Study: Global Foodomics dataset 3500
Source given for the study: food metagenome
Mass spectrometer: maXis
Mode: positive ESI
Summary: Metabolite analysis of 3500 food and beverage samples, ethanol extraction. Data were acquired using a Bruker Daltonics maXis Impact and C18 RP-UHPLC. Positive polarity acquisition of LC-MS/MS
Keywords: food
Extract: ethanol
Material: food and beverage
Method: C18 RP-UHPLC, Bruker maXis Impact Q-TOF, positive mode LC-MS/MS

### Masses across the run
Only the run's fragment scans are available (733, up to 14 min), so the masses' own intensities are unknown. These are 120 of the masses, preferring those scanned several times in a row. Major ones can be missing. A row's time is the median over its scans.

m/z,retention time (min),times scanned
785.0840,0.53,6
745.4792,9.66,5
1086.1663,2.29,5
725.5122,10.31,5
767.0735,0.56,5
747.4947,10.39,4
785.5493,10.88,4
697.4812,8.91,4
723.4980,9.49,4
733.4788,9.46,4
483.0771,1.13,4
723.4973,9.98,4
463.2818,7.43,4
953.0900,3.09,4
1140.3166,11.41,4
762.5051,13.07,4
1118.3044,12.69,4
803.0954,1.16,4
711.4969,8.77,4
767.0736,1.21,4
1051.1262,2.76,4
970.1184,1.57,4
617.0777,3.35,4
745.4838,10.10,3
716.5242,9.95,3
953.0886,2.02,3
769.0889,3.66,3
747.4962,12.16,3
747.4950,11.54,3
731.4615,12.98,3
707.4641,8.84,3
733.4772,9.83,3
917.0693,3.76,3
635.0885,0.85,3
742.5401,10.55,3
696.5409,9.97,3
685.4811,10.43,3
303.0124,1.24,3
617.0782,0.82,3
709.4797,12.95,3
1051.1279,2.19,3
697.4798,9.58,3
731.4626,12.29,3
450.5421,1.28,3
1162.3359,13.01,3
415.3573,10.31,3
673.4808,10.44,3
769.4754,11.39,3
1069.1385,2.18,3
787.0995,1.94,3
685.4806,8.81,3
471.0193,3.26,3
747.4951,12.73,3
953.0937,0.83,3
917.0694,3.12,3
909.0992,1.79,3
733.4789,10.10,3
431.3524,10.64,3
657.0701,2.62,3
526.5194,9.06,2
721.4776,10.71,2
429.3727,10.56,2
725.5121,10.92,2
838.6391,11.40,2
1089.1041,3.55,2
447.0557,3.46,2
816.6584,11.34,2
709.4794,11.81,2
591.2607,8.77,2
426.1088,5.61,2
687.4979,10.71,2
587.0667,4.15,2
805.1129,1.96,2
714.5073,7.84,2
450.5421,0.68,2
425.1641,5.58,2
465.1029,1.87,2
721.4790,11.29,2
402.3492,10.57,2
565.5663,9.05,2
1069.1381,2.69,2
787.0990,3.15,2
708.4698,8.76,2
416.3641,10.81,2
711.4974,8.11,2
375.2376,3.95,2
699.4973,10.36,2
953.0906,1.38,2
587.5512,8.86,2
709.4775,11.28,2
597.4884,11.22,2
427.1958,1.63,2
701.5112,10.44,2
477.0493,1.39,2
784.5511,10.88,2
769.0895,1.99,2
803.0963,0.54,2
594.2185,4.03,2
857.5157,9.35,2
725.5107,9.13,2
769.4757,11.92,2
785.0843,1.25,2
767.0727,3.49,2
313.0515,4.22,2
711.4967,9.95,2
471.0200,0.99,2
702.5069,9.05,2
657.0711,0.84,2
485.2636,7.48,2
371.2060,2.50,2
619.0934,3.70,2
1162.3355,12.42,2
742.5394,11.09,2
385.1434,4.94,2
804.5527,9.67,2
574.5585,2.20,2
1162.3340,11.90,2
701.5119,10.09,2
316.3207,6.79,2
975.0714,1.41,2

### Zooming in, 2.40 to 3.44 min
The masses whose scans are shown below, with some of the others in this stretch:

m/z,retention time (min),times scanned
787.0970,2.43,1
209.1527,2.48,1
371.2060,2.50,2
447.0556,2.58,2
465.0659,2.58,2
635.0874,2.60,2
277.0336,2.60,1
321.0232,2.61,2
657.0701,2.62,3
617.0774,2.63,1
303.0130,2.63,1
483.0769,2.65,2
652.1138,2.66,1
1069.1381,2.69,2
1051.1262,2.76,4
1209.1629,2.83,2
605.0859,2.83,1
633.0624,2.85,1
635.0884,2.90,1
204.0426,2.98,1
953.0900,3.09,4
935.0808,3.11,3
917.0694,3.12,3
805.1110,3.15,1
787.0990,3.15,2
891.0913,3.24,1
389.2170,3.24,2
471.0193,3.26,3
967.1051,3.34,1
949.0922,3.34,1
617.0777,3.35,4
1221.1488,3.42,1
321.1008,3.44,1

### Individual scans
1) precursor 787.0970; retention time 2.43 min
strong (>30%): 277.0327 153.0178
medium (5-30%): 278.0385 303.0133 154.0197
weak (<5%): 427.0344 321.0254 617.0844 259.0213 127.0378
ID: Ion C34H27O22+, likely [M+H]+ of C34H26O22; structure open. Likely class: Tannins.
Chance of each structure for C34H26O22 [M+H]+: Tellimagrandin I, O=C(OC1C(O)OC2COC(=O)c3cc(O)c(O)c(O)c3-c3c(cc(O)c(O)c3O)C(=O)OC2C1OC(=O)c1cc(O)c(O)c(O)c1)c1cc(O)c(O)c(O)c1 11%; O=C(OCC1OC(OC(=O)c2cc(O)c(O)c(O)c2)C(O)C2OC(=O)c3cc(O)c(O)c(O)c3-c3c(cc(O)c(O)c3O)C(=O)OC12)c1cc(O)c(O)c(O)c1 4%; something else 85%
Peak assignments: 153.0178 C7H5O4+; 277.0327 C13H9O7+

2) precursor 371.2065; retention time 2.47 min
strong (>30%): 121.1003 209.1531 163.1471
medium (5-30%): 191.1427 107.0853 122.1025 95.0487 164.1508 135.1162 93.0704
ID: Ion C19H31O7+, likely [M+H]+ of C19H30O7; structure open.
Peak assignments: 93.0704 C7H9+; 95.0487 C6H7O+; 107.0853 C8H11+; 121.1003 C9H13+; 135.1162 C10H15+; 163.1471 C12H19+; 191.1427 C13H19O+; 209.1531 C13H21O2+

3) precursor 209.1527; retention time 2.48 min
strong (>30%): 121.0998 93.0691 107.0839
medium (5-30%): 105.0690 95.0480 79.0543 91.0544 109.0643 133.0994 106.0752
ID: The ion is C13H21O2+.
Chance of each structure for C13H20O2 [M+H]+: CC(=O)C=CC12OC1(C)CCCC2(C)C 11%; something else 89%
Peak assignments: 79.0543 C6H7+; 91.0544 C7H7+; 93.0691 C7H9+; 95.0480 C6H7O+; 105.0690 C8H9+; 107.0839 C8H11+; 109.0643 C7H9O+; 121.0998 C9H13+; 133.0994 C10H13+

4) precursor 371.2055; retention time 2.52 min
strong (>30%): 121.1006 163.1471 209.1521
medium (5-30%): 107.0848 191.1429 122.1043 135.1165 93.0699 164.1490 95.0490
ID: Ion C19H31O7+, likely [M+H]+ of C19H30O7; structure open.
Peak assignments: 93.0699 C7H9+; 95.0490 C6H7O+; 107.0848 C8H11+; 121.1006 C9H13+; 135.1165 C10H15+; 163.1471 C12H19+; 191.1429 C13H19O+; 209.1521 C13H21O2+

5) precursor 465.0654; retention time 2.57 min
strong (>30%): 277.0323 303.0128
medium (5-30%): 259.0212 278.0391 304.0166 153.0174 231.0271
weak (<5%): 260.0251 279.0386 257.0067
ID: Ion C20H17O13+, likely [M+H]+ of C20H16O13; structure open. Likely class: Tannins.
Peak assignments: 153.0174 C7H5O4+; 231.0271 C12H7O5+; 259.0212 C13H7O6+; 277.0323 C13H9O7+; 278.0391 C13H10O7+•

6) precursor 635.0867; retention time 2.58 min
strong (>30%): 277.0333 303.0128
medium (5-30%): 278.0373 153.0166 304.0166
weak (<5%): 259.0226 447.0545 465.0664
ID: Ion C27H23O18+, likely [M+H]+ of C27H22O18; structure open. Likely class: Tannins.
Peak assignments: 153.0166 C7H5O4+; 259.0226 C13H7O6+; 277.0333 C13H9O7+

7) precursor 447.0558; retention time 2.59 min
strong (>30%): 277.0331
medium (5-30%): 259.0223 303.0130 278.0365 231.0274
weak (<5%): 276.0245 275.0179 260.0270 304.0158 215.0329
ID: Elutes with scan 5, and together they fit one molecule, C20H16O13, as [M+H]+ there and [M+H-H2O]+ here. That would make the ion C20H15O12+.
Peak assignments: 231.0274 C12H7O5+; 259.0223 C13H7O6+; 275.0179 C13H7O7+; 277.0331 C13H9O7+

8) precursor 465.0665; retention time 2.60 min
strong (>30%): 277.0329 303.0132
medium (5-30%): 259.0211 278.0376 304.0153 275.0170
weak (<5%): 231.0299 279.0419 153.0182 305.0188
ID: Ion C20H17O13+, likely [M+H]+ of C20H16O13; structure open. Likely class: Tannins.
Peak assignments: 259.0211 C13H7O6+; 275.0170 C13H7O7+; 277.0329 C13H9O7+

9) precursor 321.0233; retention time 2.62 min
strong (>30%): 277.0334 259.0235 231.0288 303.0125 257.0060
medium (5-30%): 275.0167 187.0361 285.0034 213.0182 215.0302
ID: The ion is C14H9O9+. May be an in-source fragment.
Peak assignments: 231.0288 C12H7O5+; 259.0235 C13H7O6+; 275.0167 C13H7O7+; 277.0334 C13H9O7+

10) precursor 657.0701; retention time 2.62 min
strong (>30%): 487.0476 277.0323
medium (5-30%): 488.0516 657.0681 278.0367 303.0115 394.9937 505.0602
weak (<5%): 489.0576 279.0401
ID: Comes out with scan 6, and together they fit one molecule, C27H22O18, as [M+H]+ there and [M+Na]+ here. That would make the ion C27H22NaO18+.
Chance of each structure for C27H22O18 [M+Na]+: Corilagin, O=C(OC1OC2COC(=O)c3cc(O)c(O)c(O)c3-c3c(cc(O)c(O)c3O)C(=O)OC(C2O)C1O)c1cc(O)c(O)c(O)c1 11%; O=C(OC(C(=O)CO)C1OC(=O)c2cc(O)c(O)c(O)c2-c2c(cc(O)c(O)c2O)C(=O)OCC1O)c1cc(O)c(O)c(O)c1 8%; sanguiin h4, O=C(OC1OC(CO)C(O)C2OC(=O)c3cc(O)c(O)c(O)c3-c3c(cc(O)c(O)c3O)C(=O)OC12)c1cc(O)c(O)c(O)c1 6%; Strictinin, O=C(OC1OC2COC(=O)c3cc(O)c(O)c(O)c3-c3c(cc(O)c(O)c3O)C(=O)OC2C(O)C1O)c1cc(O)c(O)c(O)c1 4%; Phyllanemblinin B, O=C(OC1OC(CO)C2OC(=O)c3cc(O)c(O)c(O)c3-c3c(cc(O)c(O)c3O)C(=O)OC1C2O)c1cc(O)c(O)c(O)c1 4%; something else 67%

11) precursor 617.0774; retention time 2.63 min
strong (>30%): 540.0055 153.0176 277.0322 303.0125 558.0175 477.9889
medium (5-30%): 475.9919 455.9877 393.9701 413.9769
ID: Best ion formula, uncertain: C27H21O17+. Some main peaks are unassigned, so the spectrum may be mixed.

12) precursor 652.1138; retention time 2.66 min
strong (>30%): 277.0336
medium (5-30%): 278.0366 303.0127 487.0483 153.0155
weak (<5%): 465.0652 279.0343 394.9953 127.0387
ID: Appears at about the same time as scan 6, and the two masses fit one molecule, C27H22O18, as [M+H]+ there and [M+NH4]+ here. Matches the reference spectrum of Corilagin. Formula C27H22O18, ion [M+NH4]+, structure O=C(OC1OC2COC(=O)c3cc(O)c(O)c(O)c3-c3c(cc(O)c(O)c3O)C(=O)OC(C2O)C1O)c1cc(O)c(O)c(O)c1. No standard was run, so an isomer is possible. (Phenylpropanoids and polyketides / Tannins).
Peak assignments: 127.0387 C6H7O3+; 277.0336 C13H9O7+; 279.0343 C9H11O10+

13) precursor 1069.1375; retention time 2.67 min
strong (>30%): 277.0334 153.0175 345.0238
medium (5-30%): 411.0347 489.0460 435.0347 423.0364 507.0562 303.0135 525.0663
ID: Ion C46H37O30+, likely [M+H]+ of C46H36O30; structure open.
Peak assignments: 153.0175 C7H5O4+; 277.0334 C13H9O7+; 345.0238 C16H9O9+; 411.0347 C20H11O10+; 423.0364 C14H15O15+

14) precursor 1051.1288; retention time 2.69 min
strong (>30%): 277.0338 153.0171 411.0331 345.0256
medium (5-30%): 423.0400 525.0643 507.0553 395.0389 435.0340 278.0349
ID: Appears at about the same time as scan 13, and the two masses fit one molecule, C46H36O30, as [M+H]+ there and [M+H-H2O]+ here. So this ion is probably C46H35O29+.
Peak assignments: 153.0171 C7H5O4+; 277.0338 C13H9O7+; 395.0389 C20H11O9+; 411.0331 C20H11O10+; 507.0553 C25H15O12+

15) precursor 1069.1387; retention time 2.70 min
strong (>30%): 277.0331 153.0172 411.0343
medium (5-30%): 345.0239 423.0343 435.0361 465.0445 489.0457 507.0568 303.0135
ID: Ion C46H37O30+, likely [M+H]+ of C46H36O30; structure open. Likely class: Tannins.
Peak assignments: 153.0172 C7H5O4+; 277.0331 C13H9O7+; 345.0239 C16H9O9+; 411.0343 C20H11O10+; 423.0343 C21H11O10+; 435.0361 C15H15O15+; 465.0445 C23H13O11+

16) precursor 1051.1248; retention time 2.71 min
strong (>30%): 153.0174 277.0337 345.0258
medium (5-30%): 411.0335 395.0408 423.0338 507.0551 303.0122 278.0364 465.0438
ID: Appears at about the same time as scan 13, and together they fit one molecule, C46H36O30, as [M+H]+ there and [M+H-H2O]+ here. So this ion is probably C46H35O29+.
Peak assignments: 153.0174 C7H5O4+; 277.0337 C13H9O7+; 345.0258 C9H13O14+; 411.0335 C20H11O10+; 423.0338 C21H11O10+; 465.0438 C23H13O11+; 507.0551 C25H15O12+

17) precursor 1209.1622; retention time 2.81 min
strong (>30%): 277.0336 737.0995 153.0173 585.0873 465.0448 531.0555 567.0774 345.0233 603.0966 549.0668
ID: Ion C56H41O31+, likely [M+H]+ of C56H40O31; structure open. Likely class: Tannins.
Chance of each structure for C56H40O31 [M+H]+: Stenophyllanin A, O=C(OC1COC(=O)c2cc(O)c(O)c(O)c2-c2c(cc(O)c(O)c2O)C(=O)OC1C1OC(=O)c2cc(O)c(O)c(O)c2-c2c(O)c(O)c(O)c3c2C(=O)OC1C3c1c(O)cc(O)c2c1OC(c1ccc(O)c(O)c1)C(O)C2)c1cc(O)c(O)c(O)c1 40%; O=C(OC1COC(=O)c2cc(O)c(O)c(O)c2-c2c(cc(O)c(O)c2O)C(=O)OC1C1OC(=O)c2cc(O)c(O)c(O)c2-c2c(O)c(O)c(O)c3c2C(=O)OC1C3c1c(O)cc2c(c1O)CC(O)C(c1ccc(O)c(O)c1)O2)c1cc(O)c(O)c(O)c1 19%; something else 41%
Peak assignments: 153.0173 C7H5O4+; 277.0336 C13H9O7+; 345.0233 C16H9O9+; 465.0448 C23H13O11+

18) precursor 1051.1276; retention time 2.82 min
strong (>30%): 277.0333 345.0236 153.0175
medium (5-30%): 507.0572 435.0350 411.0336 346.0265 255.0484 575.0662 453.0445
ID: Comes out with scan 13, and together they fit one molecule, C46H36O30, as [M+H]+ there and [M+H-H2O]+ here. That would make the ion C46H35O29+.
Peak assignments: 153.0175 C7H5O4+; 255.0484 C11H11O7+; 277.0333 C13H9O7+; 345.0236 C16H9O9+; 411.0336 C20H11O10+; 453.0445 C22H13O11+; 507.0572 C18H19O17+

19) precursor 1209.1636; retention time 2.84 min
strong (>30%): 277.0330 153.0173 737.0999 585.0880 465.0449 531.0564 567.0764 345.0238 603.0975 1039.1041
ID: Ion C56H41O31+, likely [M+H]+ of C56H40O31; structure open. Likely class: Tannins.
Chance of each structure for C56H40O31 [M+H]+: Stenophyllanin A, O=C(OC1COC(=O)c2cc(O)c(O)c(O)c2-c2c(cc(O)c(O)c2O)C(=O)OC1C1OC(=O)c2cc(O)c(O)c(O)c2-c2c(O)c(O)c(O)c3c2C(=O)OC1C3c1c(O)cc(O)c2c1OC(c1ccc(O)c(O)c1)C(O)C2)c1cc(O)c(O)c(O)c1 40%; O=C(OC1COC(=O)c2cc(O)c(O)c(O)c2-c2c(cc(O)c(O)c2O)C(=O)OC1C1OC(=O)c2cc(O)c(O)c(O)c2-c2c(O)c(O)c(O)c3c2C(=O)OC1C3c1c(O)cc2c(c1O)CC(O)C(c1ccc(O)c(O)c1)O2)c1cc(O)c(O)c(O)c1 19%; something else 41%
Peak assignments: 153.0173 C7H5O4+; 277.0330 C13H9O7+; 345.0238 C16H9O9+; 465.0449 C23H13O11+; 1039.1041 C48H31O27+

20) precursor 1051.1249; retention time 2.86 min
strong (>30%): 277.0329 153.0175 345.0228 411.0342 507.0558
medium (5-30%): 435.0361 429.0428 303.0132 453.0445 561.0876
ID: Appears at about the same time as scan 13, and together they fit one molecule, C46H36O30, as [M+H]+ there and [M+H-H2O]+ here. So this ion is probably C46H35O29+.
Peak assignments: 153.0175 C7H5O4+; 277.0329 C13H9O7+; 345.0228 C16H9O9+; 411.0342 C20H11O10+; 429.0428 C20H13O11+; 435.0361 C15H15O15+; 453.0445 C22H13O11+

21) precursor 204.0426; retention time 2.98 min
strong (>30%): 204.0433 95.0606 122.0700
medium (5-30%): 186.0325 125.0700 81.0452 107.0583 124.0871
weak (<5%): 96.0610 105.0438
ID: Ion C6H10N3O3S+, likely [M+H]+ of C6H9N3O3S; structure open.
Peak assignments: 81.0452 C4H5N2+; 95.0606 C5H7N2+; 105.0438 C6H5N2+; 122.0700 C6H8N3+; 124.0871 C6H10N3+; 125.0700 C6H9N2O+; 186.0325 C6H8N3O2S+; 204.0433 precursor

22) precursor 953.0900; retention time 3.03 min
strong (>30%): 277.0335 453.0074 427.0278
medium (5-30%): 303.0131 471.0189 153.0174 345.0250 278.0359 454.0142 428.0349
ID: Tentatively O=C(O)c1cc(O)c(O)c(O)c1Oc1cc2c(c(O)c1O)-c1c(cc(O)c(O)c1O)C(=O)OCC1OC(O)C3OC(=O)c4cc(O)c(O)c(O)c4-c4c(cc(O)c(O)c4O)C(=O)OC3C1OC2=O or a related isomer (C41H28O27, [M+H]+). Likely class: Tannins.
Peak assignments: 153.0174 C7H5O4+; 277.0335 C13H9O7+; 345.0250 C16H9O9+; 427.0278 C20H11O11+; 471.0189 C21H11O13+

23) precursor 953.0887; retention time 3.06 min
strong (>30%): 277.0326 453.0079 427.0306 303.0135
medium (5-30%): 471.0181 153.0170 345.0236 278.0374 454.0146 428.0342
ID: Tentatively O=C(O)c1cc(O)c(O)c(O)c1Oc1cc2c(c(O)c1O)-c1c(cc(O)c(O)c1O)C(=O)OCC1OC(O)C3OC(=O)c4cc(O)c(O)c(O)c4-c4c(cc(O)c(O)c4O)C(=O)OC3C1OC2=O or a related isomer (C41H28O27, [M+H]+). Likely class: Tannins.
Peak assignments: 153.0170 C7H5O4+; 277.0326 C13H9O7+; 345.0236 C16H9O9+; 471.0181 C21H11O13+

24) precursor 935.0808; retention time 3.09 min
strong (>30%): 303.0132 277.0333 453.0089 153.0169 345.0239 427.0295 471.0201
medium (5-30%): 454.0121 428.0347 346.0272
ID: Tentatively O=C1Oc2cc3c(c(O)c2O)-c2c(cc(O)c(O)c2O)C(=O)OC2C(O)OC4COC(=O)c5cc(c(O)c(O)c5-c5c(cc(O)c(O)c5O)C(=O)OC4C2OC3=O)Oc2c1cc(O)c(O)c2O or a related isomer (C41H26O26, [M+H]+). Likely class: Tannins.
Peak assignments: 153.0169 C7H5O4+; 277.0333 C13H9O7+; 345.0239 C16H9O9+; 427.0295 C20H11O11+

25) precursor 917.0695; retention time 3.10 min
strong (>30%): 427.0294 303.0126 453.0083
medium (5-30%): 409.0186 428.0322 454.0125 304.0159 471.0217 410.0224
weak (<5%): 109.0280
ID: Comes out with scan 22, and together they fit one molecule, C41H28O27, as [M+H]+ there and [M+H-2H2O]+ here. That would make the ion C41H25O25+.
Chance of each structure for C41H26O26 [M+H-H2O]+: Alnusiin, O=C1OCC2OC(O)C3OC(=O)c4cc(O)c(O)c(O)c4-c4c(cc(O)c(O)c4O)C(=O)OC3C2OC(=O)c2cc(O)c(O)c3oc(=O)c4cc(O)c(c(O)c4c23)Oc2c1cc(O)c(O)c2O 7%; O=C1Oc2cc3c(c(O)c2O)-c2c(cc(O)c(O)c2O)C(=O)OC2C(O)OC4COC(=O)c5cc(c(O)c(O)c5-c5c(cc(O)c(O)c5O)C(=O)OC4C2OC3=O)Oc2c1cc(O)c(O)c2O 4%; something else 89%
Peak assignments: 109.0280 C6H5O2+; 427.0294 C20H11O11+

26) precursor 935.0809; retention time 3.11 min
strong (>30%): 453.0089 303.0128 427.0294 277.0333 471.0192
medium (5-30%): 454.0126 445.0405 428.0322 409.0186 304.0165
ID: Tentatively O=C1Oc2cc3c(c(O)c2O)-c2c(cc(O)c(O)c2O)C(=O)OC2C(O)OC4COC(=O)c5cc(c(O)c(O)c5-c5c(cc(O)c(O)c5O)C(=O)OC4C2OC3=O)Oc2c1cc(O)c(O)c2O or a related isomer (C41H26O26, [M+H]+). Likely class: Tannins.
Peak assignments: 277.0333 C13H9O7+; 427.0294 C20H11O11+; 471.0192 C21H11O13+

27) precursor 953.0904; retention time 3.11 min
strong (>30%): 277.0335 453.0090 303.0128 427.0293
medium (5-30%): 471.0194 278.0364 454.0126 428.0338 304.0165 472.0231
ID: Tentatively O=C(O)c1cc(O)c(O)c(O)c1Oc1cc2c(c(O)c1O)-c1c(cc(O)c(O)c1O)C(=O)OCC1OC(O)C3OC(=O)c4cc(O)c(O)c(O)c4-c4c(cc(O)c(O)c4O)C(=O)OC3C1OC2=O or a related isomer (C41H28O27, [M+H]+). Likely class: Tannins.
Peak assignments: 277.0335 C13H9O7+; 427.0293 C20H11O11+

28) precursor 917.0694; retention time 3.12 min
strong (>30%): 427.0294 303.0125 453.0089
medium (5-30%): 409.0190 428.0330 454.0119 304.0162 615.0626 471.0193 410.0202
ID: Appears at about the same time as scan 22, and together they fit one molecule, C41H28O27, as [M+H]+ there and [M+H-2H2O]+ here. That would make the ion C41H25O25+.
Chance of each structure for C41H26O26 [M+H-H2O]+: Alnusiin, O=C1OCC2OC(O)C3OC(=O)c4cc(O)c(O)c(O)c4-c4c(cc(O)c(O)c4O)C(=O)OC3C2OC(=O)c2cc(O)c(O)c3oc(=O)c4cc(O)c(c(O)c4c23)Oc2c1cc(O)c(O)c2O 7%; O=C1Oc2cc3c(c(O)c2O)-c2c(cc(O)c(O)c2O)C(=O)OC2C(O)OC4COC(=O)c5cc(c(O)c(O)c5-c5c(cc(O)c(O)c5O)C(=O)OC4C2OC3=O)Oc2c1cc(O)c(O)c2O 4%; something else 89%
Peak assignments: 427.0294 C20H11O11+; 471.0193 C21H11O13+

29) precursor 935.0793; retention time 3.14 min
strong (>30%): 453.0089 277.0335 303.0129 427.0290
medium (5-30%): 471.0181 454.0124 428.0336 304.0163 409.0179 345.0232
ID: Tentatively O=C1Oc2cc3c(c(O)c2O)-c2c(cc(O)c(O)c2O)C(=O)OC2C(O)OC4COC(=O)c5cc(c(O)c(O)c5-c5c(cc(O)c(O)c5O)C(=O)OC4C2OC3=O)Oc2c1cc(O)c(O)c2O or a related isomer (C41H26O26, [M+H]+). Likely class: Tannins.
Peak assignments: 277.0335 C13H9O7+; 345.0232 C16H9O9+; 427.0290 C20H11O11+; 471.0181 C21H11O13+

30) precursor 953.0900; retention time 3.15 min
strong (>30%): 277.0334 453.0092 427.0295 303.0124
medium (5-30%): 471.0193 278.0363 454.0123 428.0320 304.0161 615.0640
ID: Tentatively O=C(O)c1cc(O)c(O)c(O)c1Oc1cc2c(c(O)c1O)-c1c(cc(O)c(O)c1O)C(=O)OCC1OC(O)C3OC(=O)c4cc(O)c(O)c(O)c4-c4c(cc(O)c(O)c4O)C(=O)OC3C1OC2=O or a related isomer (C41H28O27, [M+H]+). Likely class: Tannins.
Peak assignments: 277.0334 C13H9O7+; 427.0295 C20H11O11+; 471.0193 C21H11O13+

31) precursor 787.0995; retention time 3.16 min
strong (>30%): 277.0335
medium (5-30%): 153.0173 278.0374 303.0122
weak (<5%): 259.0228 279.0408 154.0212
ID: Ion C34H27O22+, likely [M+H]+ of C34H26O22; structure open. Likely class: Tannins.
Chance of each structure for C34H26O22 [M+H]+: Tellimagrandin I, O=C(OC1C(O)OC2COC(=O)c3cc(O)c(O)c(O)c3-c3c(cc(O)c(O)c3O)C(=O)OC2C1OC(=O)c1cc(O)c(O)c(O)c1)c1cc(O)c(O)c(O)c1 11%; O=C(OCC1OC(OC(=O)c2cc(O)c(O)c(O)c2)C(O)C2OC(=O)c3cc(O)c(O)c(O)c3-c3c(cc(O)c(O)c3O)C(=O)OC12)c1cc(O)c(O)c(O)c1 4%; something else 85%
Peak assignments: 153.0173 C7H5O4+; 277.0335 C13H9O7+

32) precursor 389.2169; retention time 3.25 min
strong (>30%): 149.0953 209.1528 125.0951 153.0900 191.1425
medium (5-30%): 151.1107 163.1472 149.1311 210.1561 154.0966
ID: Ion C19H33O8+, likely [M+H]+ of C19H32O8; structure open. Likely class: Fatty Acyls.
Peak assignments: 125.0951 C8H13O+; 149.0953 C10H13O+; 149.1311 C11H17+; 151.1107 C10H15O+; 153.0900 C9H13O2+; 163.1472 C12H19+; 191.1425 C13H19O+; 209.1528 C13H21O2+

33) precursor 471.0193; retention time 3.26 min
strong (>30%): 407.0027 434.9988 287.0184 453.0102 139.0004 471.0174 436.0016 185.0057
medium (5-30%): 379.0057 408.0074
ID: Ion C21H11O13+, likely [M+H]+ of C21H10O13; structure open.
Chance of each structure for C21H10O13 [M+H]+: Valoneic acid dilactone, O=C(O)c1cc(O)c(O)c(O)c1Oc1cc2c(=O)oc3c(O)c(O)cc4c(=O)oc(c1O)c2c34 18%; something else 82%

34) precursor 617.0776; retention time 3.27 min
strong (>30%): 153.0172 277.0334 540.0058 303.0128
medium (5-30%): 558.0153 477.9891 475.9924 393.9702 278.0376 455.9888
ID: [M+H-H2O]+ of C27H22O18; probably Corilagin, O=C(OC1OC2COC(=O)c3cc(O)c(O)c(O)c3-c3c(cc(O)c(O)c3O)C(=O)OC(C2O)C1O)c1cc(O)c(O)c(O)c1 or a near isomer. Likely class: Tannins.
Chance of each structure for C27H22O18 [M+H-H2O]+: Corilagin, O=C(OC1OC2COC(=O)c3cc(O)c(O)c(O)c3-c3c(cc(O)c(O)c3O)C(=O)OC(C2O)C1O)c1cc(O)c(O)c(O)c1 19%; something else 81%
Peak assignments: 153.0172 C7H5O4+; 277.0334 C13H9O7+

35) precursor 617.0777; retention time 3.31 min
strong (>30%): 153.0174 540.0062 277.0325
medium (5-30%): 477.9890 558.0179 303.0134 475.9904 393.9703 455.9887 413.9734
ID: [M+H-H2O]+ of C27H22O18; probably Corilagin, O=C(OC1OC2COC(=O)c3cc(O)c(O)c(O)c3-c3c(cc(O)c(O)c3O)C(=O)OC(C2O)C1O)c1cc(O)c(O)c(O)c1 or a near isomer.

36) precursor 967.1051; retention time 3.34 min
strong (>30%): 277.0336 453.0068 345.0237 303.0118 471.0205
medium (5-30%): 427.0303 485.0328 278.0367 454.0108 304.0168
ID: Best ion formula, uncertain: C42H31O27+. Likely class: Tannins.
Peak assignments: 277.0336 C13H9O7+; 345.0237 C16H9O9+; 485.0328 C22H13O13+

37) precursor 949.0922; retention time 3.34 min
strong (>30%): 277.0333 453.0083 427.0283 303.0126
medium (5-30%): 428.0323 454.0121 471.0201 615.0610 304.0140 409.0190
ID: Best ion formula, uncertain: C42H29O26+.
Peak assignments: 277.0333 C13H9O7+; 427.0283 C20H11O11+

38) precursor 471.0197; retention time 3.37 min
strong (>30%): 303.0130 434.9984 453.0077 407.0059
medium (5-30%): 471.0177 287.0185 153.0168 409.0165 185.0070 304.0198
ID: Ion C21H11O13+, likely [M+H]+ of C21H10O13; structure open.
Chance of each structure for C21H10O13 [M+H]+: Valoneic acid dilactone, O=C(O)c1cc(O)c(O)c(O)c1Oc1cc2c(=O)oc3c(O)c(O)cc4c(=O)oc(c1O)c2c34 18%; something else 82%

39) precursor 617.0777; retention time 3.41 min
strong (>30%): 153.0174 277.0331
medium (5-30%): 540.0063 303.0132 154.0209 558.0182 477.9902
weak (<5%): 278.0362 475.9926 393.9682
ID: [M+H-H2O]+ of C27H22O18; probably Corilagin, O=C(OC1OC2COC(=O)c3cc(O)c(O)c(O)c3-c3c(cc(O)c(O)c3O)C(=O)OC(C2O)C1O)c1cc(O)c(O)c(O)c1 or a near isomer. Likely class: Tannins.
Chance of each structure for C27H22O18 [M+H-H2O]+: Corilagin, O=C(OC1OC2COC(=O)c3cc(O)c(O)c(O)c3-c3c(cc(O)c(O)c3O)C(=O)OC(C2O)C1O)c1cc(O)c(O)c(O)c1 19%; something else 81%
Peak assignments: 153.0174 C7H5O4+; 277.0331 C13H9O7+

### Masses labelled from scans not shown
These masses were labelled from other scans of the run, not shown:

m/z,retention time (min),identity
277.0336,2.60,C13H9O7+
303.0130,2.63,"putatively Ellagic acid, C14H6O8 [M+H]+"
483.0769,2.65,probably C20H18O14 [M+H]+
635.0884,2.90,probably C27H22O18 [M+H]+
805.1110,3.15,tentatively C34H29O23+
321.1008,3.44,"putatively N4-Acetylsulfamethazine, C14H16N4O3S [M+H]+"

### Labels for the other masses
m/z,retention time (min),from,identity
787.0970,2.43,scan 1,probably C34H26O22 [M+H]+
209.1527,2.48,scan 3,C13H21O2+
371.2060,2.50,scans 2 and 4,probably C19H30O7 [M+H]+
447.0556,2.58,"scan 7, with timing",probably [M+H-2H2O]+ of the molecule that gives 483.0769 (C20H18O14)
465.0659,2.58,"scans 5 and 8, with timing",probably [M+H-H2O]+ of the molecule that gives 483.0769 (C20H18O14)
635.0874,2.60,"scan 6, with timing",probably [M+H]+ of the molecule that gives 652.1138 (putatively Corilagin or an isomer)
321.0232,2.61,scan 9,C14H9O9+
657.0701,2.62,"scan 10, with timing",probably [M+Na]+ of the molecule that gives 652.1138 (putatively Corilagin or an isomer)
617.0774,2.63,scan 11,tentatively C27H21O17+ (the spectrum may be mixed)
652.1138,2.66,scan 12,"putatively Corilagin or an isomer, C27H22O18 [M+NH4]+"
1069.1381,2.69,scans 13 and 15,probably C46H36O30 [M+H]+
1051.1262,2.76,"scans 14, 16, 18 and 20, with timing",probably [M+H-H2O]+ of the molecule that gives 1069.1381 (C46H36O30)
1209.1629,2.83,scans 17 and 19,probably C56H40O31 [M+H]+
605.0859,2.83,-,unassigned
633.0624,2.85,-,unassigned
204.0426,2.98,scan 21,probably C6H9N3O3S [M+H]+
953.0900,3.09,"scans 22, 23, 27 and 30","tentatively O=C(O)c1cc(O)c(O)c(O)c1Oc1cc2c(c(O)c1O)-c1c(cc(O)c(O)c1O)C(=O)OCC1OC(O)C3OC(=O)c4cc(O)c(O)c(O)c4-c4c(cc(O)c(O)c4O)C(=O)OC3C1OC2=O or an isomer, C41H28O27 [M+H]+"
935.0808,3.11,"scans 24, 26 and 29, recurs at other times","tentatively O=C1Oc2cc3c(c(O)c2O)-c2c(cc(O)c(O)c2O)C(=O)OC2C(O)OC4COC(=O)c5cc(c(O)c(O)c5-c5c(cc(O)c(O)c5O)C(=O)OC4C2OC3=O)Oc2c1cc(O)c(O)c2O or an isomer, C41H26O26 [M+H]+ (perhaps background, or a peak's tail)"
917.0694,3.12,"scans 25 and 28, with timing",probably [M+H-2H2O]+ of the molecule that gives 953.0900 (C41H28O27)
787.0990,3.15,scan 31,probably C34H26O22 [M+H]+
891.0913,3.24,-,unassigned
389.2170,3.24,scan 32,probably C19H32O8 [M+H]+
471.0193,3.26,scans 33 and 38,probably C21H10O13 [M+H]+
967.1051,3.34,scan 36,tentatively C42H31O27+
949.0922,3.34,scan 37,tentatively C42H29O26+
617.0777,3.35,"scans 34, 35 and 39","likely Corilagin or an isomer, C27H22O18 [M+H-H2O]+"
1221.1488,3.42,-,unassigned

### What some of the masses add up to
- At 2.65 min, 3 masses probably come from one molecule, C20H18O14: 483.0769 [M+H]+, 465.0659 [M+H-H2O]+ and 447.0556 [M+H-2H2O]+.
- At 2.66 min, 3 masses probably come from one molecule, putatively Corilagin or an isomer (C27H22O18): 652.1138 [M+NH4]+, 635.0874 [M+H]+ and 657.0701 [M+Na]+.
- At 2.69 min, 2 masses probably come from one molecule, C46H36O30: 1069.1381 [M+H]+ and 1051.1262 [M+H-H2O]+.
- At 3.09 min, 2 masses probably come from one molecule, tentatively O=C(O)c1cc(O)c(O)c(O)c1Oc1cc2c(c(O)c1O)-c1c(cc(O)c(O)c1O)C(=O)OCC1OC(O)C3OC(=O)c4cc(O)c(O)c(O)c4-c4c(cc(O)c(O)c4O)C(=O)OC3C1OC2=O or an isomer (C41H28O27): 953.0900 [M+H]+ and 917.0694 [M+H-2H2O]+.